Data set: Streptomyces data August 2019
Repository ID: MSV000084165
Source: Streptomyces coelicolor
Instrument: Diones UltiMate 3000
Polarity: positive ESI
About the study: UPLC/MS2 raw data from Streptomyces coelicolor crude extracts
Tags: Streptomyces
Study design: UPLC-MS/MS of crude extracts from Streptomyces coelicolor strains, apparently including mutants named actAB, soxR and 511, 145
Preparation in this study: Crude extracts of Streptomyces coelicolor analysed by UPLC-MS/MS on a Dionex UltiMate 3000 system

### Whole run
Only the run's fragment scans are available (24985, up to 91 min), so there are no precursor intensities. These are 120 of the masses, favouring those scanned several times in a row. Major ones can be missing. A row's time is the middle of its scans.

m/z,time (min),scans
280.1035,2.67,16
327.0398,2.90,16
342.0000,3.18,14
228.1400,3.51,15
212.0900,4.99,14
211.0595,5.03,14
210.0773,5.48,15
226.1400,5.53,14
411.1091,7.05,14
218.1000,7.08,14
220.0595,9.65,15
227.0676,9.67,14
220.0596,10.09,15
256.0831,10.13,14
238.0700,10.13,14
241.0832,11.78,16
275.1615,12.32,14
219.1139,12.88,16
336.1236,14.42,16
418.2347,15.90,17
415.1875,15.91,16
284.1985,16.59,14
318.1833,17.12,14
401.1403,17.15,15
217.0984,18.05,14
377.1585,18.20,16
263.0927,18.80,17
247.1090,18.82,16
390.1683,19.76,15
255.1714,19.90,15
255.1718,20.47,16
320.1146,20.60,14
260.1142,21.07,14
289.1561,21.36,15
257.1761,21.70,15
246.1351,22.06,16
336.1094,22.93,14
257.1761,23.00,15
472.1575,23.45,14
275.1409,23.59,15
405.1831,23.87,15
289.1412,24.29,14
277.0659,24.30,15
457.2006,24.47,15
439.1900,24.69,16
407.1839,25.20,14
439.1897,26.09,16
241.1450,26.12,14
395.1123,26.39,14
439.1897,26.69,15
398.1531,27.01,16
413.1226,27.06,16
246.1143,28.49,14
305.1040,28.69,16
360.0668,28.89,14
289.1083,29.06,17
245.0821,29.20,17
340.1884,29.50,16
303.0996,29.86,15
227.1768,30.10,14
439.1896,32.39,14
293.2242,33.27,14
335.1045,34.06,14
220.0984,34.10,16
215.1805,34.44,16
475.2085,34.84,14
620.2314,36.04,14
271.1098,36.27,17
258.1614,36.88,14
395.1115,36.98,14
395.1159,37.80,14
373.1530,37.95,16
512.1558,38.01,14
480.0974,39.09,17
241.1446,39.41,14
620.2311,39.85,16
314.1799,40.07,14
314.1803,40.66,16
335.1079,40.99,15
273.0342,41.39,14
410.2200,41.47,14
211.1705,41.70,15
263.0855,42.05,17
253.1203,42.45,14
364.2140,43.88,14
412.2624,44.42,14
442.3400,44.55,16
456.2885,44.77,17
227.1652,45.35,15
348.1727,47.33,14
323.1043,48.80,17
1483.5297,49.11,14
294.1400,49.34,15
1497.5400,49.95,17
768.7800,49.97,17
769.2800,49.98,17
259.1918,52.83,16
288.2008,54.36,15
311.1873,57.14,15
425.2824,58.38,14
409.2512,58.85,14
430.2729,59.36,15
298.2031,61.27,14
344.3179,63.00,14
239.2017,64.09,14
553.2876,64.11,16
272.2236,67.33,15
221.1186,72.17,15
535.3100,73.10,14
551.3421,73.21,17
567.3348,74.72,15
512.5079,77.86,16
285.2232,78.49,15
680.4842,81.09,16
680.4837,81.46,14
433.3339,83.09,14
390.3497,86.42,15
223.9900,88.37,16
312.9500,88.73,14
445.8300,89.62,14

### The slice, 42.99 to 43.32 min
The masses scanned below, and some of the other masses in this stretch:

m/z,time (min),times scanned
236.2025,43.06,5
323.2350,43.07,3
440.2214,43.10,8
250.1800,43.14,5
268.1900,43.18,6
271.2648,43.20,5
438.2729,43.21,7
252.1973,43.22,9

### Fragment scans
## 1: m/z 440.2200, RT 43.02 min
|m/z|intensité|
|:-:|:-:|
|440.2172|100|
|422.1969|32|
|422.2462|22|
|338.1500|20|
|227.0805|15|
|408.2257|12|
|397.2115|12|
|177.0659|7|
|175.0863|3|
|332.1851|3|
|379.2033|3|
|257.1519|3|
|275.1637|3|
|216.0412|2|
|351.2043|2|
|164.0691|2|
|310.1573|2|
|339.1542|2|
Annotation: Ion formula probably C24H30N3O5+. This scan alone may not settle the call.

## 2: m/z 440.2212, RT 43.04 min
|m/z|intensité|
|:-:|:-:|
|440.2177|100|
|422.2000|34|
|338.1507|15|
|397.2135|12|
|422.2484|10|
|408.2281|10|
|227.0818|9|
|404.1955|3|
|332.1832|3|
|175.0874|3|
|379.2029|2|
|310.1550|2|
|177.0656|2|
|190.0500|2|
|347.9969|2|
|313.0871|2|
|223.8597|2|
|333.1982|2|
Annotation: Ion formula probably C24H30N3O5+. This scan alone may not settle the call.

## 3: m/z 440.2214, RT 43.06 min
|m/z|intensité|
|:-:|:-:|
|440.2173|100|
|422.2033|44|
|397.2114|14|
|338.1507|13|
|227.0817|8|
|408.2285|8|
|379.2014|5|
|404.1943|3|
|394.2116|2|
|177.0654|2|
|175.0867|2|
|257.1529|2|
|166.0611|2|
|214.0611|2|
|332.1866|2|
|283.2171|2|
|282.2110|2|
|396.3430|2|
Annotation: Ion formula probably C24H30N3O5+. This scan alone may not settle the call.

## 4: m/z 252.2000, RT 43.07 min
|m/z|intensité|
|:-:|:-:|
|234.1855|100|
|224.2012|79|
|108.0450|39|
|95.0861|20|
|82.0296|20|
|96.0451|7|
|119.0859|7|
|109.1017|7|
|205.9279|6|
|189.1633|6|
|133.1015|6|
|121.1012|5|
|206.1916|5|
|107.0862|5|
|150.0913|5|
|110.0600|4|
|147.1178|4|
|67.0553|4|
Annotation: No confident match or formula.

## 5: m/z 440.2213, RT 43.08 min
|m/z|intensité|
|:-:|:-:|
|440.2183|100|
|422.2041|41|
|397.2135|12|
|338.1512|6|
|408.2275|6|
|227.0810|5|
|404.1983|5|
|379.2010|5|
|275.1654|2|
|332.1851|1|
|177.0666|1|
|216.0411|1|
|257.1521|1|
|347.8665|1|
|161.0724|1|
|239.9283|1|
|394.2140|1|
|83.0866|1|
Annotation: Ion formula probably C24H30N3O5+. This scan alone may not settle the call.

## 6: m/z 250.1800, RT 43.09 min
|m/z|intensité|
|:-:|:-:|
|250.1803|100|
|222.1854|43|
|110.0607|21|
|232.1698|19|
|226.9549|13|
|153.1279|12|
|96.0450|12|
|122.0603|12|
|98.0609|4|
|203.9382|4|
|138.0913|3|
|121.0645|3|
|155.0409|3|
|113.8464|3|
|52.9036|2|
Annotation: Ion formula probably C15H24NO2+.
Peak formulas, by exact mass:
  m/z 96.0450 C5H6NO+
  m/z 98.0609 C5H8NO+
  m/z 110.0607 C6H8NO+
  m/z 121.0645 C8H9O+
  m/z 122.0603 C7H8NO+
  m/z 138.0913 C8H12NO+
  m/z 153.1279 C10H17O+ (C5H7NO lost)
  m/z 222.1854 C14H24NO+ (CO lost)
  m/z 232.1698 C15H22NO+ (H2O lost)
  m/z 250.1803 C15H24NO2+ precursor

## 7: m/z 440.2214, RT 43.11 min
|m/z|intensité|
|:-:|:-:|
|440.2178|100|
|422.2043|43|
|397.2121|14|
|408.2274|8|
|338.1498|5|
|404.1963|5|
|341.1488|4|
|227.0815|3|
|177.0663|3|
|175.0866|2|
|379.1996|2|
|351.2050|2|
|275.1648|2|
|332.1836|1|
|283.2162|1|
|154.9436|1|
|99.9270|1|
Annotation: Ion formula probably C24H30N3O5+. This scan alone may not settle the call.

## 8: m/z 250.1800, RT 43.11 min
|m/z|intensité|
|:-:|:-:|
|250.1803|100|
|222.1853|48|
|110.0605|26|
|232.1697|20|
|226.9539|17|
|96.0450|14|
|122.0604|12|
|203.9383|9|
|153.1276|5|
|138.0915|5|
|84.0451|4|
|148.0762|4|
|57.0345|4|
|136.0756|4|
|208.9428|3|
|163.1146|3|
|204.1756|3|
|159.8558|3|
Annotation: Ion formula probably C15H24NO2+.
Peak formulas, by exact mass:
  m/z 57.0345 C3H5O+
  m/z 84.0451 C4H6NO+
  m/z 96.0450 C5H6NO+
  m/z 110.0605 C6H8NO+
  m/z 122.0604 C7H8NO+
  m/z 136.0756 C8H10NO+
  m/z 138.0915 C8H12NO+
  m/z 148.0762 C9H10NO+
  m/z 153.1276 C10H17O+ (C5H7NO lost)
  m/z 204.1756 C14H22N+ (CH2O2 lost)
  m/z 222.1853 C14H24NO+ (CO lost)
  m/z 232.1697 C15H22NO+ (H2O lost)
  m/z 250.1803 C15H24NO2+ precursor

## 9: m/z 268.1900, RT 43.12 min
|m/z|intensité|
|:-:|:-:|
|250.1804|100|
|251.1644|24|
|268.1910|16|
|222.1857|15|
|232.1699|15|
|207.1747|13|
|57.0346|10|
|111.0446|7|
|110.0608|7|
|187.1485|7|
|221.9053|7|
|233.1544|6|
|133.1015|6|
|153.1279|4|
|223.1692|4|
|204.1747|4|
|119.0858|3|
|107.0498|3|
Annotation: Low-mass fragments fit 133.1015 C10H13+, 111.0446 C6H7O2+, 110.0608 C6H8NO+, 57.0346 C3H5O+.

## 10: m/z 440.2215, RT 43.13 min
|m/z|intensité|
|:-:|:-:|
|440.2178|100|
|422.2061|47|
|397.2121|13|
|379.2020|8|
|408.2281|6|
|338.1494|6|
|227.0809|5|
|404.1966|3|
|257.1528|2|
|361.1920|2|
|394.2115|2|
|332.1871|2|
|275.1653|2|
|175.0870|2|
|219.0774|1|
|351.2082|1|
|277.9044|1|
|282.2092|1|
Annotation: Ion formula probably C24H30N3O5+. This scan alone may not settle the call.

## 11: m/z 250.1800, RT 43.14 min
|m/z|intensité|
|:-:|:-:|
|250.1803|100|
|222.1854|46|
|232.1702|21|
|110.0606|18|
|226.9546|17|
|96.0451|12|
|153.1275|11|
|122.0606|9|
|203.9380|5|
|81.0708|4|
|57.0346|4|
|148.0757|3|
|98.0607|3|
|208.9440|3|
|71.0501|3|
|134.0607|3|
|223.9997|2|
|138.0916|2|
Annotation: Ion formula probably C15H24NO2+.
Peak formulas, by exact mass:
  m/z 57.0346 C3H5O+
  m/z 71.0501 C4H7O+
  m/z 81.0708 C6H9+
  m/z 96.0451 C5H6NO+
  m/z 98.0607 C5H8NO+
  m/z 110.0606 C6H8NO+
  m/z 122.0606 C7H8NO+
  m/z 134.0607 C8H8NO+
  m/z 138.0916 C8H12NO+
  m/z 148.0757 C9H10NO+
  m/z 153.1275 C10H17O+ (C5H7NO lost)
  m/z 222.1854 C14H24NO+ (CO lost)
  m/z 232.1702 C15H22NO+ (H2O lost)
  m/z 250.1803 C15H24NO2+ precursor

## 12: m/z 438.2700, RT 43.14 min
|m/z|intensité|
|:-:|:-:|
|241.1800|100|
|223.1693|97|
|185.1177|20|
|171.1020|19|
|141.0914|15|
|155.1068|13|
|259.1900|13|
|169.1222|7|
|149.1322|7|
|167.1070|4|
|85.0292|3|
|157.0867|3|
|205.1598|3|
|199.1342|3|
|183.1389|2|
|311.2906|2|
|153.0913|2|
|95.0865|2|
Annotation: Ion formula probably C20H40NO9+.
Peak formulas, by exact mass:
  m/z 141.0914 C8H13O2+
  m/z 149.1322 C11H17+
  m/z 155.1068 C9H15O2+
  m/z 169.1222 C10H17O2+
  m/z 171.1020 C9H15O3+
  m/z 185.1177 C10H17O3+
  m/z 223.1693 C14H23O2+
  m/z 241.1800 C14H25O3+
  m/z 259.1900 C14H27O4+

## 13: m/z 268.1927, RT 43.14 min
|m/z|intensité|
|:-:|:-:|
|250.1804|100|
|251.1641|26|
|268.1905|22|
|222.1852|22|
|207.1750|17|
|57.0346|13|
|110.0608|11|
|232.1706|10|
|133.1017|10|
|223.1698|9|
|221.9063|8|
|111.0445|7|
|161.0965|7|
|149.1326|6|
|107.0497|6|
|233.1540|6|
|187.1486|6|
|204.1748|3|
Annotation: Likely formula C15H25NO3 ([M+H]+, ion C15H26NO3+).
Peak formulas, by exact mass:
  m/z 57.0346 C3H5O+
  m/z 107.0497 C7H7O+
  m/z 110.0608 C6H8NO+
  m/z 111.0445 C6H7O2+
  m/z 133.1017 C10H13+
  m/z 149.1326 C11H17+
  m/z 187.1486 C14H19+
  m/z 207.1750 C14H23O+ (CH3NO2 lost)
  m/z 222.1852 C14H24NO+ (CH2O2 lost)
  m/z 223.1698 C14H23O2+ (CH3NO lost)
  m/z 232.1706 C15H22NO+ (2 H2O lost)
  m/z 233.1540 C15H21O2+ (H2O + NH3 lost)
  m/z 250.1804 C15H24NO2+ (H2O lost)
  m/z 251.1641 C15H23O3+ (NH3 lost)
  m/z 268.1905 C15H26NO3+ precursor

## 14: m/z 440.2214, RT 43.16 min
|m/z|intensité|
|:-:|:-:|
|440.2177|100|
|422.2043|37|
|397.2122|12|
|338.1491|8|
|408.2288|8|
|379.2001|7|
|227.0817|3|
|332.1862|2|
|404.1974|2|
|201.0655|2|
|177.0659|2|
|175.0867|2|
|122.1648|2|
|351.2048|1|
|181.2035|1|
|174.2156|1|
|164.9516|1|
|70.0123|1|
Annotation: Ion formula probably C24H30N3O5+. This scan alone may not settle the call.

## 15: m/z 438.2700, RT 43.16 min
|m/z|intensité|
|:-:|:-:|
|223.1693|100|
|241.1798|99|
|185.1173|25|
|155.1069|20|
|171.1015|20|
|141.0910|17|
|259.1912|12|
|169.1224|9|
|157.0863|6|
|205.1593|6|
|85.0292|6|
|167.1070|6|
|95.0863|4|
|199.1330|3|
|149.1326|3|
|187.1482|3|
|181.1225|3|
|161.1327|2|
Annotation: Ion formula probably C20H40NO9+.
Peak formulas, by exact mass:
  m/z 85.0292 C4H5O2+
  m/z 141.0910 C8H13O2+
  m/z 155.1069 C9H15O2+
  m/z 157.0863 C8H13O3+
  m/z 167.1070 C10H15O2+
  m/z 169.1224 C10H17O2+
  m/z 171.1015 C9H15O3+
  m/z 185.1173 C10H17O3+
  m/z 205.1593 C14H21O+
  m/z 223.1693 C14H23O2+
  m/z 241.1798 C14H25O3+
  m/z 259.1912 C14H27O4+

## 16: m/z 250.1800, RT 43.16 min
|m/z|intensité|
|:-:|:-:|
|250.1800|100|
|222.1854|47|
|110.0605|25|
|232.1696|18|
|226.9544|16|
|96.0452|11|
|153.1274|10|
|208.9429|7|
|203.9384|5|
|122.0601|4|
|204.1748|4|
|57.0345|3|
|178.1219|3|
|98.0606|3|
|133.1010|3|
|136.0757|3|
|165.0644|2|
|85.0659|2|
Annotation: Ion formula probably C15H24NO2+.
Peak formulas, by exact mass:
  m/z 57.0345 C3H5O+
  m/z 85.0659 C5H9O+
  m/z 96.0452 C5H6NO+
  m/z 98.0606 C5H8NO+
  m/z 110.0605 C6H8NO+
  m/z 122.0601 C7H8NO+
  m/z 133.1010 C10H13+
  m/z 136.0757 C8H10NO+
  m/z 153.1274 C10H17O+ (C5H7NO lost)
  m/z 204.1748 C14H22N+ (CH2O2 lost)
  m/z 222.1854 C14H24NO+ (CO lost)
  m/z 232.1696 C15H22NO+ (H2O lost)
  m/z 250.1800 C15H24NO2+ precursor

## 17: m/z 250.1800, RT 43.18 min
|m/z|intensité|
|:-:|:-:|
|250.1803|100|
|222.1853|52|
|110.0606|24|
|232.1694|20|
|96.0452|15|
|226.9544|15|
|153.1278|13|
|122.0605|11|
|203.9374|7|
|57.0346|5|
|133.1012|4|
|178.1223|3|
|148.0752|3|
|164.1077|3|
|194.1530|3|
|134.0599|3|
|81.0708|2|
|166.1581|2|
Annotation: Ion formula probably C15H24NO2+.
Peak formulas, by exact mass:
  m/z 57.0346 C3H5O+
  m/z 81.0708 C6H9+
  m/z 96.0452 C5H6NO+
  m/z 110.0606 C6H8NO+
  m/z 122.0605 C7H8NO+
  m/z 133.1012 C10H13+
  m/z 134.0599 C8H8NO+
  m/z 148.0752 C9H10NO+
  m/z 153.1278 C10H17O+ (C5H7NO lost)
  m/z 164.1077 C10H14NO+ (C5H10O lost)
  m/z 178.1223 C11H16NO+ (C4H8O lost)
  m/z 222.1853 C14H24NO+ (CO lost)
  m/z 232.1694 C15H22NO+ (H2O lost)
  m/z 250.1803 C15H24NO2+ precursor

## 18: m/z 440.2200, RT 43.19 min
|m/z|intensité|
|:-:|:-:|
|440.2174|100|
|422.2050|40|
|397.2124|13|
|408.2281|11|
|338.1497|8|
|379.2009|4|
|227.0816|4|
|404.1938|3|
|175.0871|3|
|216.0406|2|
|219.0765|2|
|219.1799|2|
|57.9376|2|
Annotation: Ion formula probably C24H30N3O5+. This scan alone may not settle the call.

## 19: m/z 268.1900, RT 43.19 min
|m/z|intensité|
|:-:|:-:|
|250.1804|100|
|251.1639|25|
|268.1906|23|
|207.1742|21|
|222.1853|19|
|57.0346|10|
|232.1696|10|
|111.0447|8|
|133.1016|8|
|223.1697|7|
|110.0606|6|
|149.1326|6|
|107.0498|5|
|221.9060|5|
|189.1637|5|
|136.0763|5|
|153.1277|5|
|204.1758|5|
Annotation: Low-mass fragments fit 149.1326 C11H17+, 136.0763 C8H10NO+, 133.1016 C10H13+, 111.0447 C6H7O2+, 110.0606 C6H8NO+, 107.0498 C7H7O+.

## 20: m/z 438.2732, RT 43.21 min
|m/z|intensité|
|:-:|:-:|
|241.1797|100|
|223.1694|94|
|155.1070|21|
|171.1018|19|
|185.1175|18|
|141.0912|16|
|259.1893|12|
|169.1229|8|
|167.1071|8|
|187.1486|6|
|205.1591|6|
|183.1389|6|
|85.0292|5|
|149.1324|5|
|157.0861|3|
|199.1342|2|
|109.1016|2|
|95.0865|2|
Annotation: Ion formula probably C20H40NO9+.
Peak formulas, by exact mass:
  m/z 85.0292 C4H5O2+
  m/z 141.0912 C8H13O2+
  m/z 149.1324 C11H17+
  m/z 155.1070 C9H15O2+
  m/z 167.1071 C10H15O2+
  m/z 169.1229 C10H17O2+
  m/z 171.1018 C9H15O3+
  m/z 183.1389 C11H19O2+
  m/z 185.1175 C10H17O3+
  m/z 187.1486 C14H19+
  m/z 205.1591 C14H21O+
  m/z 223.1694 C14H23O2+
  m/z 241.1797 C14H25O3+

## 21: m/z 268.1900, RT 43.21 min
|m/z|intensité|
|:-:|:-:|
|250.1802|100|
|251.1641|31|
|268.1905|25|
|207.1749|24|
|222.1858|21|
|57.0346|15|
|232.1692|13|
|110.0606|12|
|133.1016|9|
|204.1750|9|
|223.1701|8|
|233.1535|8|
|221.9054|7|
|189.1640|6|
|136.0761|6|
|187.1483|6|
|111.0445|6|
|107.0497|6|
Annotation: Neutral losses: 2 H2O to 232.1692. Low-mass fragments fit 133.1016 C10H13+, 111.0445 C6H7O2+, 110.0606 C6H8NO+, 107.0497 C7H7O+, 57.0346 C3H5O+.

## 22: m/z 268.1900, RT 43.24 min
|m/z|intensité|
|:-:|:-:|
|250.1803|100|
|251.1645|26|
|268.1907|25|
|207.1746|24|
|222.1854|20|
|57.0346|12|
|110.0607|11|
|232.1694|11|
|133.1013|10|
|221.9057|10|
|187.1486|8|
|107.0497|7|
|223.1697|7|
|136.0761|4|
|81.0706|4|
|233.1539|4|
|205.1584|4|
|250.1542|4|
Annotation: Low-mass fragments fit 133.1013 C10H13+, 110.0607 C6H8NO+, 107.0497 C7H7O+, 57.0346 C3H5O+.

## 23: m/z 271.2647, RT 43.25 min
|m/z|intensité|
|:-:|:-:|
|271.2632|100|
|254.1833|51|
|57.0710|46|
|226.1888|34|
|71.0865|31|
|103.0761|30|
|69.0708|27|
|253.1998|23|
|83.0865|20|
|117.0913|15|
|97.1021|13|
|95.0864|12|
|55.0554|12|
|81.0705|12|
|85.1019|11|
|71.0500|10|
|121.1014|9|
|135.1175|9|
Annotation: Likely formula C17H34O2 ([M+H]+, ion C17H35O2+). Class: Fatty Acyls.
Peak formulas, by exact mass:
  m/z 57.0710 C4H9+
  m/z 69.0708 C5H9+
  m/z 71.0500 C4H7O+
  m/z 71.0865 C5H11+
  m/z 81.0705 C6H9+
  m/z 83.0865 C6H11+
  m/z 85.1019 C6H13+
  m/z 95.0864 C7H11+
  m/z 97.1021 C7H13+
  m/z 103.0761 C5H11O2+
  m/z 117.0913 C6H13O2+
  m/z 121.1014 C9H13+
  m/z 135.1175 C10H15+
  m/z 271.2632 C17H35O2+ precursor

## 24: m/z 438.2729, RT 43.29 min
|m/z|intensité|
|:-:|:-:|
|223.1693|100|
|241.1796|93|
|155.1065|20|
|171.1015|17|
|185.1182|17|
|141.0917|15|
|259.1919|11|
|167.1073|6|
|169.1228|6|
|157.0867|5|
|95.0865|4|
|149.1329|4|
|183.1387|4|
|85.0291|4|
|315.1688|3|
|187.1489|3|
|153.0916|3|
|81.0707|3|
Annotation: Ion formula probably C20H40NO9+.
Peak formulas, by exact mass:
  m/z 95.0865 C7H11+
  m/z 141.0917 C8H13O2+
  m/z 149.1329 C11H17+
  m/z 155.1065 C9H15O2+
  m/z 157.0867 C8H13O3+
  m/z 167.1073 C10H15O2+
  m/z 169.1228 C10H17O2+
  m/z 171.1015 C9H15O3+
  m/z 185.1182 C10H17O3+
  m/z 223.1693 C14H23O2+
  m/z 241.1796 C14H25O3+
  m/z 259.1919 C14H27O4+

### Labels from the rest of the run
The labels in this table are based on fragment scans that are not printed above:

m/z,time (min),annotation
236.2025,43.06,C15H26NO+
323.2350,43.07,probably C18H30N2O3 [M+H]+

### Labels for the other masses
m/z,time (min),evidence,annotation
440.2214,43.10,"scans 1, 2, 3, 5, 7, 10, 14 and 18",tentatively C24H30N3O5+
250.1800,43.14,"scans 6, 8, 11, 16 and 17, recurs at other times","tentatively C15H24NO2+ (perhaps background, or a peak's tail)"
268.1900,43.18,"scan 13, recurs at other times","probably C15H25NO3 [M+H]+ (perhaps background, or a peak's tail)"
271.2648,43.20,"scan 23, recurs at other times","probably C17H34O2 [M+H]+ (perhaps background, or a peak's tail)"
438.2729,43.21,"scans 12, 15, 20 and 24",tentatively C20H40NO9+
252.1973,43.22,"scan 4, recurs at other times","unknown (perhaps background, or a peak's tail)"